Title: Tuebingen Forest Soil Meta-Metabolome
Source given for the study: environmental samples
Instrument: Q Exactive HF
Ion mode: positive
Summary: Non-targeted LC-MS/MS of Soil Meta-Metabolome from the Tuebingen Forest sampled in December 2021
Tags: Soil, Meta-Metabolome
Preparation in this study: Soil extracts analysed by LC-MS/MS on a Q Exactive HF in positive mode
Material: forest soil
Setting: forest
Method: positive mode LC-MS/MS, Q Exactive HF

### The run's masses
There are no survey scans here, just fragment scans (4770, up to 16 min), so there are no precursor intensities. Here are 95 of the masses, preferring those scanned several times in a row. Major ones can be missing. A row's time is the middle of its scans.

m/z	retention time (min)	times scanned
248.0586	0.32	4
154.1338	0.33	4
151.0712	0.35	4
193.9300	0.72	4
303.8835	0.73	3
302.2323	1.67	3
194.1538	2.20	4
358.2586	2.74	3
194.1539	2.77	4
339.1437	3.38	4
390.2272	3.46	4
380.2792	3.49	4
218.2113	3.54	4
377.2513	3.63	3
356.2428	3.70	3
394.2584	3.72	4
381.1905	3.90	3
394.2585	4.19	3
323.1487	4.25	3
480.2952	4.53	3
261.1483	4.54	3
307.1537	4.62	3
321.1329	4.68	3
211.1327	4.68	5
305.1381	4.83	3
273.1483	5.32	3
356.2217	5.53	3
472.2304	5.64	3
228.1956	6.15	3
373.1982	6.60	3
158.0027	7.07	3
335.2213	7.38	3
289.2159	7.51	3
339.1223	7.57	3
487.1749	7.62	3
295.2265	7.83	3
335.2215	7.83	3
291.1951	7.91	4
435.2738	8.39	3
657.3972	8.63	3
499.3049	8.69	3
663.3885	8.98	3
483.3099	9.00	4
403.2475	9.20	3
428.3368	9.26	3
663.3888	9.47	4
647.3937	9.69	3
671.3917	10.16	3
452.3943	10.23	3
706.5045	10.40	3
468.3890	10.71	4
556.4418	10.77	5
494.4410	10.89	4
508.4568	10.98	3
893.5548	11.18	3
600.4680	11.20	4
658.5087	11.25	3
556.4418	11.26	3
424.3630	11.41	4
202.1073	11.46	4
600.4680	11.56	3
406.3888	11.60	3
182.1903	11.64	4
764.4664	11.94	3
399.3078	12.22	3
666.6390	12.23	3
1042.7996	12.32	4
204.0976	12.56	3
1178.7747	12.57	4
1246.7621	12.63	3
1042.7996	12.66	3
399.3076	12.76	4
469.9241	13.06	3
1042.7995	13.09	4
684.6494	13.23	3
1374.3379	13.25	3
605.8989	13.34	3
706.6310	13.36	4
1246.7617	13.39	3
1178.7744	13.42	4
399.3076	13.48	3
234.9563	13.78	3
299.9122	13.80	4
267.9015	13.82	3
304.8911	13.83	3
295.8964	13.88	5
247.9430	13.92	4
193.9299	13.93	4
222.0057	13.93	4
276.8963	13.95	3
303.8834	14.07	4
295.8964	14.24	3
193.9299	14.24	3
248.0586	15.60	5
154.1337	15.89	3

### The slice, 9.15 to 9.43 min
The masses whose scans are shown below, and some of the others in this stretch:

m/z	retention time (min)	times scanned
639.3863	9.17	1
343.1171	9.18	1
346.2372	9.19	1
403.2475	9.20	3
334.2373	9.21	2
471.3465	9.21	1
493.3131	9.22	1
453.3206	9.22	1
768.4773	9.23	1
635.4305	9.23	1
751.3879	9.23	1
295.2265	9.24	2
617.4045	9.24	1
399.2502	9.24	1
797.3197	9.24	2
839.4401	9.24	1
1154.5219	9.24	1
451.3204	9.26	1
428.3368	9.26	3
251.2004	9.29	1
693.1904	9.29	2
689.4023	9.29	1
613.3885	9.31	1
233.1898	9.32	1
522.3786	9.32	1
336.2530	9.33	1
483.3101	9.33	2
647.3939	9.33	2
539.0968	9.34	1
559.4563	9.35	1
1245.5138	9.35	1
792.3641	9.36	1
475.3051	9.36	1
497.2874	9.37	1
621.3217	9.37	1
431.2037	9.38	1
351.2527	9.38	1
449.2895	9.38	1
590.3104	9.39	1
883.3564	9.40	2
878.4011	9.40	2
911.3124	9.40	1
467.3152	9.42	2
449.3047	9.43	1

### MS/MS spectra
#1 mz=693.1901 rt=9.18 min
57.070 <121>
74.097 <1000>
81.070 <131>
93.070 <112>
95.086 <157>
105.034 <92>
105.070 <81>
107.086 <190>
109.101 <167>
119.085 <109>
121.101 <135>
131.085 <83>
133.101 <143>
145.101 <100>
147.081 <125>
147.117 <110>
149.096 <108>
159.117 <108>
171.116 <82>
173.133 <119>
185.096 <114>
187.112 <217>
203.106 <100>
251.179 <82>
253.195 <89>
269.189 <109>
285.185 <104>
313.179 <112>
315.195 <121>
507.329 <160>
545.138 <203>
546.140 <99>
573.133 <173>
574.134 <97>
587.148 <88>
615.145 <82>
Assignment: Fragments with one fitting formula: 119.085 C9H11+, 109.101 C8H13+, 107.086 C8H11+, 105.070 C8H9+, 95.086 C7H11+, 93.070 C7H9+, 81.070 C6H9+. No confident formula. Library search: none.

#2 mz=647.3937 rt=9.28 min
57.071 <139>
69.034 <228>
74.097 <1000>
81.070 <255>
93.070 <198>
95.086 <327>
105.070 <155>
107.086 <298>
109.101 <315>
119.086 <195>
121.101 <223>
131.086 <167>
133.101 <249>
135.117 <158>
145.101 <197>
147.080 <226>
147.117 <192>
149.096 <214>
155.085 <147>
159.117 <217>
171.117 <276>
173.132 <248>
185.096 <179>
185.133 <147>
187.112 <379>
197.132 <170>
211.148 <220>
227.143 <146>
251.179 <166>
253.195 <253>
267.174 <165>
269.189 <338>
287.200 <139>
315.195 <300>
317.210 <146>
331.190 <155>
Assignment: Best ion formula, uncertain: C40H55O7+. Another ion of the same compound would help confirm this.
Fragment ions: m/z 331.190 C20H27O4+ | m/z 317.210 C20H29O3+ | m/z 315.195 C20H27O3+ | m/z 287.200 C19H27O2+ | m/z 269.189 C19H25O+ | m/z 267.174 C19H23O+ | m/z 253.195 C19H25+ | m/z 251.179 C19H23+ | m/z 227.143 C16H19O+ | m/z 211.148 C16H19+ | m/z 197.132 C15H17+ | m/z 187.112 C13H15O+ | m/z 185.133 C14H17+ | m/z 185.096 C13H13O+ | m/z 155.085 C12H11+ | m/z 147.080 C10H11O+ | m/z 119.086 C9H11+ | m/z 109.101 C8H13+ | m/z 107.086 C8H11+ | m/z 105.070 C8H9+ | m/z 95.086 C7H11+ | m/z 93.070 C7H9+ | m/z 81.070 C6H9+ | m/z 69.034 C4H5O+ | m/z 57.071 C4H9+

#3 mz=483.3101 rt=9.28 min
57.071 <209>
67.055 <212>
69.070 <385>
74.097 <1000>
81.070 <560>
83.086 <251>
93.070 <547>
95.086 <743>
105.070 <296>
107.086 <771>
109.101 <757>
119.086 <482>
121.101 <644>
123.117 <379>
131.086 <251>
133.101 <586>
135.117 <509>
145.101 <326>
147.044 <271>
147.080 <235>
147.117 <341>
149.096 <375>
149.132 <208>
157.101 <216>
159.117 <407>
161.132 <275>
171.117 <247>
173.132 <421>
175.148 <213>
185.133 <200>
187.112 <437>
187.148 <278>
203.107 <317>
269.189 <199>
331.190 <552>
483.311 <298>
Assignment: Best ion formula, uncertain: C30H43O5+. Another ion of the same compound would help confirm this.
Fragment ions: m/z 483.311 C30H43O5+ (precursor) | m/z 331.190 C20H27O4+ | m/z 203.107 C13H15O2+ | m/z 187.148 C14H19+ | m/z 187.112 C13H15O+ | m/z 185.133 C14H17+ | m/z 175.148 C13H19+ | m/z 161.132 C12H17+ | m/z 157.101 C12H13+ | m/z 149.132 C11H17+ | m/z 147.080 C10H11O+ | m/z 147.044 C9H7O2+ | m/z 123.117 C9H15+ | m/z 119.086 C9H11+ | m/z 109.101 C8H13+ | m/z 107.086 C8H11+ | m/z 105.070 C8H9+ | m/z 95.086 C7H11+ | m/z 93.070 C7H9+ | m/z 83.086 C6H11+ | m/z 81.070 C6H9+ | m/z 69.070 C5H9+ | m/z 67.055 C5H7+ | m/z 57.071 C4H9+

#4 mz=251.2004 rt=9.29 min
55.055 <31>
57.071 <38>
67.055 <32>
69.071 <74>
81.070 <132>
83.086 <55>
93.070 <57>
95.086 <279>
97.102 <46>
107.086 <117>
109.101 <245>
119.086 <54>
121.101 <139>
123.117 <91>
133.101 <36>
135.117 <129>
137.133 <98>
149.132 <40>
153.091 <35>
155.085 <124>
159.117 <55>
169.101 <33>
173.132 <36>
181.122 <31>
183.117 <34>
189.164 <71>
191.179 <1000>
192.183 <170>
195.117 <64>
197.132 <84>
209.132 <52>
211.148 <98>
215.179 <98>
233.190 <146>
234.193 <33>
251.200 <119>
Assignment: C16H27O2+; most likely C16H26O2 as [M+H]+. No structure assigned.
Chance of each structure for C16H26O2 [M+H]+: 38% Sclareolide, CC1(C)CCCC2(C)C1CCC1(C)OC(=O)CC12 | 4% CC1CCC2C(C)(C)CCCC23CC(=O)OC13C | 4% CC1CC2C(C)(C)CCCC2(C)C2CC(=O)OC12 | 3% CC1CCCC2(C)C1CCC(C)C21CCC(=O)O1 | 51% other
Fragment ions: m/z 251.200 C16H27O2+ (precursor) | m/z 233.190 C16H25O+ (H2O lost) | m/z 215.179 C16H23+ (2 H2O lost) | m/z 191.179 C14H23+ (C2H4O2 lost) | m/z 189.164 C14H21+ (C2H6O2 lost) | m/z 149.132 C11H17+ | m/z 137.133 C10H17+ | m/z 123.117 C9H15+ | m/z 119.086 C9H11+ | m/z 109.101 C8H13+ | m/z 107.086 C8H11+ | m/z 97.102 C7H13+ | m/z 95.086 C7H11+ | m/z 93.070 C7H9+ | m/z 83.086 C6H11+ | m/z 81.070 C6H9+ | m/z 69.071 C5H9+

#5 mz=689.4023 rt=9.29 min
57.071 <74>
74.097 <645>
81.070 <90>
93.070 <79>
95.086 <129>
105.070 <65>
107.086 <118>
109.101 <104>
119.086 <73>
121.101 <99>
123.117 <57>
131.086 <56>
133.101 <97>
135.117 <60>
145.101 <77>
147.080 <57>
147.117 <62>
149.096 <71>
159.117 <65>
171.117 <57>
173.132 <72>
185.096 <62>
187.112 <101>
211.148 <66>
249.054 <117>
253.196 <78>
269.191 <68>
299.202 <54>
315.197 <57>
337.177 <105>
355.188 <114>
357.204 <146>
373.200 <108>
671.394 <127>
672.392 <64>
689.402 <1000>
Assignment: C40H58NaO8+; most likely C40H58O8 as [M+Na]+. No structure assigned. A better scan would help confirm this.
Fragment ions: m/z 689.402 C40H58NaO8+ (precursor) | m/z 671.394 C40H56NaO7+ (H2O lost) | m/z 373.200 C22H29O5+ | m/z 357.204 C20H30NaO4+ | m/z 355.188 C20H28NaO4+ | m/z 337.177 C20H26NaO3+ | m/z 269.191 C19H25O+ | m/z 253.196 C19H25+ | m/z 249.054 C16H9O3+ | m/z 211.148 C16H19+ | m/z 187.112 C13H15O+ | m/z 185.096 C13H13O+ | m/z 147.080 C10H11O+ | m/z 123.117 C9H15+ | m/z 119.086 C9H11+ | m/z 109.101 C8H13+ | m/z 107.086 C8H11+ | m/z 105.070 C8H9+ | m/z 95.086 C7H11+ | m/z 93.070 C7H9+ | m/z 81.070 C6H9+ | m/z 57.071 C4H9+

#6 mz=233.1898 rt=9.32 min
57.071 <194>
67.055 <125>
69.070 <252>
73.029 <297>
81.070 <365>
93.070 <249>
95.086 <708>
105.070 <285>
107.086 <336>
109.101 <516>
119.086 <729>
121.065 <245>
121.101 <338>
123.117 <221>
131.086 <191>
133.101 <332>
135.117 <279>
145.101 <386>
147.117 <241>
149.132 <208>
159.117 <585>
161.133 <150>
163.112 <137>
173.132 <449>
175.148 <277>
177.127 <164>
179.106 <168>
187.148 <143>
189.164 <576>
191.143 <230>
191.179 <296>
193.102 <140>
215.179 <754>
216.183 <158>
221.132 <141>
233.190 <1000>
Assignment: Comes out with scan 4, and together they fit one molecule, C16H26O2, as [M+H]+ there and [M+H-H2O]+ here. The ion is then C16H25O+.
Fragment ions: m/z 233.190 C16H25O+ (precursor) | m/z 215.179 C16H23+ (H2O lost) | m/z 191.179 C14H23+ (C2H2O lost) | m/z 191.143 C13H19O+ (C3H6 lost) | m/z 189.164 C14H21+ (C2H4O lost) | m/z 187.148 C14H19+ (C2H6O lost) | m/z 177.127 C12H17O+ (C4H8 lost) | m/z 175.148 C13H19+ (C3H6O lost) | m/z 163.112 C11H15O+ (C5H10 lost) | m/z 161.133 C12H17+ (C4H8O lost) | m/z 149.132 C11H17+ (C5H8O lost) | m/z 123.117 C9H15+ | m/z 121.065 C8H9O+ | m/z 119.086 C9H11+ | m/z 109.101 C8H13+ | m/z 107.086 C8H11+ | m/z 105.070 C8H9+ | m/z 95.086 C7H11+ | m/z 93.070 C7H9+ | m/z 81.070 C6H9+ | m/z 69.070 C5H9+ | m/z 67.055 C5H7+ | m/z 57.071 C4H9+

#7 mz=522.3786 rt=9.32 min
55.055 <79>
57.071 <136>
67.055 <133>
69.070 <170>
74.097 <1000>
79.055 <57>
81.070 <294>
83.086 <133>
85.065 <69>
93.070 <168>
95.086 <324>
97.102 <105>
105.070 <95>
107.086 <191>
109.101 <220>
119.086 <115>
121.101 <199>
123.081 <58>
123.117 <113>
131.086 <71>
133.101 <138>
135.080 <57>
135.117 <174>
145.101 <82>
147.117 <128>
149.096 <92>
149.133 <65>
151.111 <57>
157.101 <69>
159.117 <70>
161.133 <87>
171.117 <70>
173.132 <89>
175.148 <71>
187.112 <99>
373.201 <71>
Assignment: Composition C30H52NO6+; not identified further.
Fragment ions: m/z 187.112 C13H15O+ | m/z 175.148 C13H19+ | m/z 161.133 C12H17+ | m/z 157.101 C12H13+ | m/z 151.111 C10H15O+ | m/z 149.133 C11H17+ | m/z 135.080 C9H11O+ | m/z 123.117 C9H15+ | m/z 123.081 C8H11O+ | m/z 119.086 C9H11+ | m/z 109.101 C8H13+ | m/z 107.086 C8H11+ | m/z 105.070 C8H9+ | m/z 97.102 C7H13+ | m/z 95.086 C7H11+ | m/z 93.070 C7H9+ | m/z 85.065 C5H9O+ | m/z 83.086 C6H11+ | m/z 81.070 C6H9+ | m/z 79.055 C6H7+ | m/z 69.070 C5H9+ | m/z 67.055 C5H7+ | m/z 57.071 C4H9+ | m/z 55.055 C4H7+

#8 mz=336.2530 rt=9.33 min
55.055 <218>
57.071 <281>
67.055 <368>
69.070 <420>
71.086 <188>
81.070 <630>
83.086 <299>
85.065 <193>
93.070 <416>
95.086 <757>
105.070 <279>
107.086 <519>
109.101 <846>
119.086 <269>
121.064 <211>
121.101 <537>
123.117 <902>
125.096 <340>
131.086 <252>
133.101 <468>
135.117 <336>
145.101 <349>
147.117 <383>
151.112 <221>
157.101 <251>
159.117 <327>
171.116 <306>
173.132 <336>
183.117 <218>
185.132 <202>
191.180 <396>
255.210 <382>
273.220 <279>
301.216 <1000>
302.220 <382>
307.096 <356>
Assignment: C20H34NO3+; most likely C20H30O3 as [M+NH4]+. No structure assigned.
Fragment ions: m/z 301.216 C20H29O2+ (H2O + NH3 lost) | m/z 255.210 C19H27+ | m/z 191.180 C14H23+ | m/z 183.117 C14H15+ | m/z 157.101 C12H13+ | m/z 151.112 C10H15O+ | m/z 125.096 C8H13O+ | m/z 123.117 C9H15+ | m/z 121.064 C8H9O+ | m/z 119.086 C9H11+ | m/z 109.101 C8H13+ | m/z 107.086 C8H11+ | m/z 105.070 C8H9+ | m/z 95.086 C7H11+ | m/z 93.070 C7H9+ | m/z 85.065 C5H9O+ | m/z 83.086 C6H11+ | m/z 81.070 C6H9+ | m/z 71.086 C5H11+ | m/z 69.070 C5H9+ | m/z 67.055 C5H7+ | m/z 57.071 C4H9+ | m/z 55.055 C4H7+

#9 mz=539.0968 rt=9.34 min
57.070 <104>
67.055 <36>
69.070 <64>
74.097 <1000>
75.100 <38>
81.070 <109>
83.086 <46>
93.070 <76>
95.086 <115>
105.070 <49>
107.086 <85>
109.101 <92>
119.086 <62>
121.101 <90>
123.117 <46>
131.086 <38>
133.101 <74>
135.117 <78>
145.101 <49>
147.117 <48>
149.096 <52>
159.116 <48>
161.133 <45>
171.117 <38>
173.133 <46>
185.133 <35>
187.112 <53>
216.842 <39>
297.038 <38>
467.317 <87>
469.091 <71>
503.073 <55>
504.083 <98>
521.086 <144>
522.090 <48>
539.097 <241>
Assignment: Mass differences fit H2O to 521.086. Fragments with one fitting formula: 119.086 C9H11+, 109.101 C8H13+, 107.086 C8H11+, 95.086 C7H11+, 93.070 C7H9+, 81.070 C6H9+. No confident formula. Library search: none.

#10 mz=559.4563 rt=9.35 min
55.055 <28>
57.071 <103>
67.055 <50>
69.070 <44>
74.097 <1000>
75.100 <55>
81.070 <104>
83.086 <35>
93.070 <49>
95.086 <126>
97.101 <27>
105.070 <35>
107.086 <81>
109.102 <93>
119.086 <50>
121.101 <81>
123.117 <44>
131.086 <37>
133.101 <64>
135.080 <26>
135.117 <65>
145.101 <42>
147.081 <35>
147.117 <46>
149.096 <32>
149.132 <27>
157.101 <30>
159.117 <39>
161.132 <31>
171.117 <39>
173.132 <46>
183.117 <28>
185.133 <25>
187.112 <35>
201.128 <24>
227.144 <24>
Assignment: Fragments with one fitting formula: 119.086 C9H11+, 109.102 C8H13+, 107.086 C8H11+, 95.086 C7H11+. No confident formula. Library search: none.

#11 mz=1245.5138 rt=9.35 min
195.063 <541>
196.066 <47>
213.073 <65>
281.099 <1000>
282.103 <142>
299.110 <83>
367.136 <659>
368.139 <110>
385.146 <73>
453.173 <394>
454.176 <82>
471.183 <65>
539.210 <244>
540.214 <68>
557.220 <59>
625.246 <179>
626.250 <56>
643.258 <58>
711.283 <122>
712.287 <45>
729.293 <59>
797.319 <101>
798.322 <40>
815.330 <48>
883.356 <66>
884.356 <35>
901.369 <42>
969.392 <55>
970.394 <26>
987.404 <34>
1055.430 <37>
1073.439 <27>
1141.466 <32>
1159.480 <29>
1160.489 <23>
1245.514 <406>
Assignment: C56H86NaO29+; most likely C56H86O29 as [M+Na]+. No structure assigned.
Chance of each structure for C56H86O29 [M+Na]+: 22% CC(O)CC(=O)OC(C)CC(=O)OC(C)CC(=O)OC(C)CC(=O)OC(C)CC(=O)OC(C)CC(=O)OC(C)CC(=O)OC(C)CC(=O)OC(C)CC(=O)OC(C)CC(=O)OC(C)CC(=O)OC(C)CC(=O)OC(C)CC(=O)OC(C)CC(=O)O (in silico) | 78% other
Fragment ions: m/z 1245.514 C56H86NaO29+ (precursor) | m/z 969.392 C44H66NaO22+ | m/z 883.356 C40H60NaO20+ | m/z 815.330 C36H56NaO19+ | m/z 797.319 C36H54NaO18+ | m/z 729.293 C32H50NaO17+ | m/z 471.183 C20H32NaO11+ | m/z 453.173 C20H30NaO10+ | m/z 385.146 C16H26NaO9+ | m/z 367.136 C16H24NaO8+ | m/z 299.110 C12H20NaO7+ | m/z 281.099 C12H18NaO6+ | m/z 213.073 C8H14NaO5+ | m/z 195.063 C8H12NaO4+

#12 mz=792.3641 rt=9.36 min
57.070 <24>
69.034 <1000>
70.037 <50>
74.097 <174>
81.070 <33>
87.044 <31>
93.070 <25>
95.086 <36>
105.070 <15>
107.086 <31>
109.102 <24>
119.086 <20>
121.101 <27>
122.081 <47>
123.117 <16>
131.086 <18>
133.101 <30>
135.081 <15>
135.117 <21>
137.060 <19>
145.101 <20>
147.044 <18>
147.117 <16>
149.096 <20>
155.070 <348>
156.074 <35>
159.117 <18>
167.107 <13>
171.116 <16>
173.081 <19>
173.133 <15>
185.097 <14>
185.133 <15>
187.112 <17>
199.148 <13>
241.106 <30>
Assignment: C36H58NO18+; most likely C36H54O18 as [M+NH4]+. No structure assigned. Another ion of the same compound would help confirm this.
Fragment ions: m/z 155.070 C8H11O3+ | m/z 69.034 C4H5O+

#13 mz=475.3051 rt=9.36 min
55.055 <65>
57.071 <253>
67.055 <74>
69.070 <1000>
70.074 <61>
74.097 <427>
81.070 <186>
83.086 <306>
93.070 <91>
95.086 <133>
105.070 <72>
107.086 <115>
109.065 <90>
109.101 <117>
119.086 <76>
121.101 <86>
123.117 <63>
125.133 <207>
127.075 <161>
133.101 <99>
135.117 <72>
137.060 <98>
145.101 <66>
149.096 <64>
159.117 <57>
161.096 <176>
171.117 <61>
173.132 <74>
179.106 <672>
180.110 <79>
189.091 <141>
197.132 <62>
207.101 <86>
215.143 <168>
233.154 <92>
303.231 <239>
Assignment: Composition C28H43O6+; not identified further.
Fragment ions: m/z 303.231 C20H31O2+ | m/z 233.154 C15H21O2+ | m/z 215.143 C15H19O+ | m/z 197.132 C15H17+ | m/z 189.091 C12H13O2+ | m/z 179.106 C11H15O2+ | m/z 161.096 C11H13O+ | m/z 137.060 C8H9O2+ | m/z 127.075 C7H11O2+ | m/z 125.133 C9H17+ | m/z 123.117 C9H15+ | m/z 119.086 C9H11+ | m/z 109.101 C8H13+ | m/z 109.065 C7H9O+ | m/z 107.086 C8H11+ | m/z 105.070 C8H9+ | m/z 95.086 C7H11+ | m/z 93.070 C7H9+ | m/z 83.086 C6H11+ | m/z 81.070 C6H9+ | m/z 69.070 C5H9+ | m/z 67.055 C5H7+ | m/z 57.071 C4H9+ | m/z 55.055 C4H7+

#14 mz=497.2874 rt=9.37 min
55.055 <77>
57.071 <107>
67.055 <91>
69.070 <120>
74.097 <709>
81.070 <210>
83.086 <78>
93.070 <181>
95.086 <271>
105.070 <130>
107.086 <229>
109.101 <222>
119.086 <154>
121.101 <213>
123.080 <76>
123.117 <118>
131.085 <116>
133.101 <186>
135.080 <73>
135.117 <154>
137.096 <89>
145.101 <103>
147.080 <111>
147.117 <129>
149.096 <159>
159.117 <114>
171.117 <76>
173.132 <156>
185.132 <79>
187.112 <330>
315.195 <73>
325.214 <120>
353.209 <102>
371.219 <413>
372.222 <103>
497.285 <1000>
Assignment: Fragments with one fitting formula: 135.080 C9H11O+, 123.117 C9H15+, 123.080 C8H11O+, 119.086 C9H11+, 109.101 C8H13+, 107.086 C8H11+, 105.070 C8H9+, 95.086 C7H11+, 93.070 C7H9+, 83.086 C6H11+, 81.070 C6H9+. No confident formula. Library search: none.

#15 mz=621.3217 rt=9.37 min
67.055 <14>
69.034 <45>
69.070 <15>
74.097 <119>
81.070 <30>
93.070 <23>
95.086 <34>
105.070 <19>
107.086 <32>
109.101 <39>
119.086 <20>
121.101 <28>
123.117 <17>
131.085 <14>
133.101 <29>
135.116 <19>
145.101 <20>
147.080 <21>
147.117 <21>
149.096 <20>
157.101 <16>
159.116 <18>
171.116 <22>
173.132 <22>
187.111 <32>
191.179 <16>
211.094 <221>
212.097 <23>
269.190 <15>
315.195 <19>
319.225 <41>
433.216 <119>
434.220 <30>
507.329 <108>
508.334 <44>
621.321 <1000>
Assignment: Fragments with one fitting formula: 123.117 C9H15+, 119.086 C9H11+, 109.101 C8H13+, 107.086 C8H11+, 95.086 C7H11+, 93.070 C7H9+, 81.070 C6H9+, 69.070 C5H9+, 69.034 C4H5O+, 67.055 C5H7+. No confident formula. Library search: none.

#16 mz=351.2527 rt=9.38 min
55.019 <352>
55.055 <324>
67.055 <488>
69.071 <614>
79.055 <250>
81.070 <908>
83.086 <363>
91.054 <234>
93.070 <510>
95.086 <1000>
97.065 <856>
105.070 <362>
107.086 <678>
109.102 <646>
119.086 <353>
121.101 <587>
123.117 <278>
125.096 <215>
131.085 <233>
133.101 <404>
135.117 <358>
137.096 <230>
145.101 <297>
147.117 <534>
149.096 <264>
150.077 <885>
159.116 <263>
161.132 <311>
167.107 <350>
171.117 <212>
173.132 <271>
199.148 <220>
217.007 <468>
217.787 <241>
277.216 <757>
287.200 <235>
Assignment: C21H35O4+; most likely C21H34O4 as [M+H]+. No structure assigned.
Fragment ions: m/z 287.200 C19H27O2+ | m/z 277.216 C18H29O2+ (C3H6O2 lost) | m/z 167.107 C10H15O2+ | m/z 161.132 C12H17+ | m/z 137.096 C9H13O+ | m/z 125.096 C8H13O+ | m/z 123.117 C9H15+ | m/z 119.086 C9H11+ | m/z 109.102 C8H13+ | m/z 107.086 C8H11+ | m/z 105.070 C8H9+ | m/z 97.065 C6H9O+ | m/z 95.086 C7H11+ | m/z 93.070 C7H9+ | m/z 91.054 C7H7+ | m/z 83.086 C6H11+ | m/z 81.070 C6H9+ | m/z 79.055 C6H7+ | m/z 69.071 C5H9+ | m/z 67.055 C5H7+ | m/z 55.055 C4H7+ | m/z 55.019 C3H3O+

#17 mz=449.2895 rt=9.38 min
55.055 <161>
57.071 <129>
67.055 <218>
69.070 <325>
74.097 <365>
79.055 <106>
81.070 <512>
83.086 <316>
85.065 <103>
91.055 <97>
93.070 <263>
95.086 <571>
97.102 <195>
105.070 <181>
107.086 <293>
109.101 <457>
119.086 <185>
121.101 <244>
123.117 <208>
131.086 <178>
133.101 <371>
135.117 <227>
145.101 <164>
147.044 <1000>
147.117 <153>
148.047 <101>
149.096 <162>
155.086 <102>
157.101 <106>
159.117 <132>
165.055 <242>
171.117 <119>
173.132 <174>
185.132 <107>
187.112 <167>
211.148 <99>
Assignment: Composition C26H41O6+; not identified further.
Fragment ions: m/z 211.148 C16H19+ | m/z 187.112 C13H15O+ | m/z 185.132 C14H17+ | m/z 165.055 C9H9O3+ | m/z 157.101 C12H13+ | m/z 155.086 C12H11+ | m/z 147.044 C9H7O2+ | m/z 123.117 C9H15+ | m/z 119.086 C9H11+ | m/z 109.101 C8H13+ | m/z 107.086 C8H11+ | m/z 105.070 C8H9+ | m/z 97.102 C7H13+ | m/z 95.086 C7H11+ | m/z 93.070 C7H9+ | m/z 91.055 C7H7+ | m/z 85.065 C5H9O+ | m/z 83.086 C6H11+ | m/z 81.070 C6H9+ | m/z 79.055 C6H7+ | m/z 69.070 C5H9+ | m/z 67.055 C5H7+ | m/z 57.071 C4H9+ | m/z 55.055 C4H7+

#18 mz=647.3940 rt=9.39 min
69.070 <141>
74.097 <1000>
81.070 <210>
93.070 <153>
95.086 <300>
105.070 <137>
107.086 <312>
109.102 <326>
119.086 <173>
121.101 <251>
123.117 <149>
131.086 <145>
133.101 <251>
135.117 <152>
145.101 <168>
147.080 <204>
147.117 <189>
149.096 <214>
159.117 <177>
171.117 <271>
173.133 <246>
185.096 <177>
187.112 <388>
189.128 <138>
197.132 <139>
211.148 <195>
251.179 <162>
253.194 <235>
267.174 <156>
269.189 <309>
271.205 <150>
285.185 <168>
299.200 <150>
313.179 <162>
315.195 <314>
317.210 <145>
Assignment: Best ion formula, uncertain: C40H55O7+. Another ion of the same compound would help confirm this.
Fragment ions: m/z 315.195 C20H27O3+ | m/z 313.179 C20H25O3+ | m/z 285.185 C19H25O2+ | m/z 271.205 C19H27O+ | m/z 269.189 C19H25O+ | m/z 267.174 C19H23O+ | m/z 253.194 C19H25+ | m/z 251.179 C19H23+ | m/z 211.148 C16H19+ | m/z 197.132 C15H17+ | m/z 189.128 C13H17O+ | m/z 187.112 C13H15O+ | m/z 185.096 C13H13O+ | m/z 147.080 C10H11O+ | m/z 123.117 C9H15+ | m/z 119.086 C9H11+ | m/z 109.102 C8H13+ | m/z 107.086 C8H11+ | m/z 105.070 C8H9+ | m/z 95.086 C7H11+ | m/z 93.070 C7H9+ | m/z 81.070 C6H9+ | m/z 69.070 C5H9+

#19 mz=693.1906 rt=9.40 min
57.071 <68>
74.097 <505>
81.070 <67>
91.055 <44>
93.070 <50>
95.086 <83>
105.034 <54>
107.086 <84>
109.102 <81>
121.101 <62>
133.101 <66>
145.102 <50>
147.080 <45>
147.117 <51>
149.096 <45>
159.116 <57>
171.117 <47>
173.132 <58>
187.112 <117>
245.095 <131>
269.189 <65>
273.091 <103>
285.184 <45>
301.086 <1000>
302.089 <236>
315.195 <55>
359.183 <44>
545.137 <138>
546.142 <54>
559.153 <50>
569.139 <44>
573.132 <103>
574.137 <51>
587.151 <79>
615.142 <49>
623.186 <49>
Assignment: Fragments with one fitting formula: 109.102 C8H13+, 107.086 C8H11+, 95.086 C7H11+. No confident formula. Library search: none.

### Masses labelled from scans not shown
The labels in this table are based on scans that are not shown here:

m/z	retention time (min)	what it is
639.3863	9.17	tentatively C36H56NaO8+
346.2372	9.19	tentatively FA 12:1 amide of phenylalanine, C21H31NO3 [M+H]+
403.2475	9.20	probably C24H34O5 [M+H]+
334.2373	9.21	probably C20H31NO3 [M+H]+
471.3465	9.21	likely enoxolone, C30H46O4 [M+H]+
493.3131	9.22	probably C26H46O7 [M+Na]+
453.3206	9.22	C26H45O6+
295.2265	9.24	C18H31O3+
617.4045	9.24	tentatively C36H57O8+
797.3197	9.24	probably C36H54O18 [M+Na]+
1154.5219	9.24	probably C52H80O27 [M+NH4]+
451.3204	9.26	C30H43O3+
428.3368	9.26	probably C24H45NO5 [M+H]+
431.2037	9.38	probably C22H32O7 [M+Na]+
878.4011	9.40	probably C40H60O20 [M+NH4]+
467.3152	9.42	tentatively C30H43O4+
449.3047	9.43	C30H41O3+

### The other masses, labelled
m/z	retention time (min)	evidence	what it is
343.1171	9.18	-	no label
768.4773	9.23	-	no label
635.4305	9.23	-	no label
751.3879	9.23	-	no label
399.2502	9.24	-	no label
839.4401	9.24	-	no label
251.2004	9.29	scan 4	probably C16H26O2 [M+H]+
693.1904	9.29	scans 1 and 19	no label
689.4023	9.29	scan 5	probably C40H58O8 [M+Na]+
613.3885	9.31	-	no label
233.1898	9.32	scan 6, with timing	probably [M+H-H2O]+ of the molecule that gives 251.2004 (C16H26O2)
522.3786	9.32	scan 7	C30H52NO6+
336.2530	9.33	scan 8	probably C20H30O3 [M+NH4]+
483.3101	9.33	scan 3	tentatively C30H43O5+
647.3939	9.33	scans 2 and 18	tentatively C40H55O7+
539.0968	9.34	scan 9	no label
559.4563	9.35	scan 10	no label
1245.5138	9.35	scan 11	probably C56H86O29 [M+Na]+
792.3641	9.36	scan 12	probably C36H54O18 [M+NH4]+
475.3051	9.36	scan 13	C28H43O6+
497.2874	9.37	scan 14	no label
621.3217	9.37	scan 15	no label
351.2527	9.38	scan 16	probably C21H34O4 [M+H]+
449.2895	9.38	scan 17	C26H41O6+
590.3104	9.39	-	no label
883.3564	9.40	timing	probably [M+Na]+ of the molecule that gives 878.4011 (C40H60O20)
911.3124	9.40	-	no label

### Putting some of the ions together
- At 9.29 min, 2 masses probably come from one molecule, C16H26O2: 251.2004 [M+H]+ and 233.1898 [M+H-H2O]+.
- At 9.40 min, 2 masses probably come from one molecule, C40H60O20: 878.4011 [M+NH4]+ and 883.3564 [M+Na]+.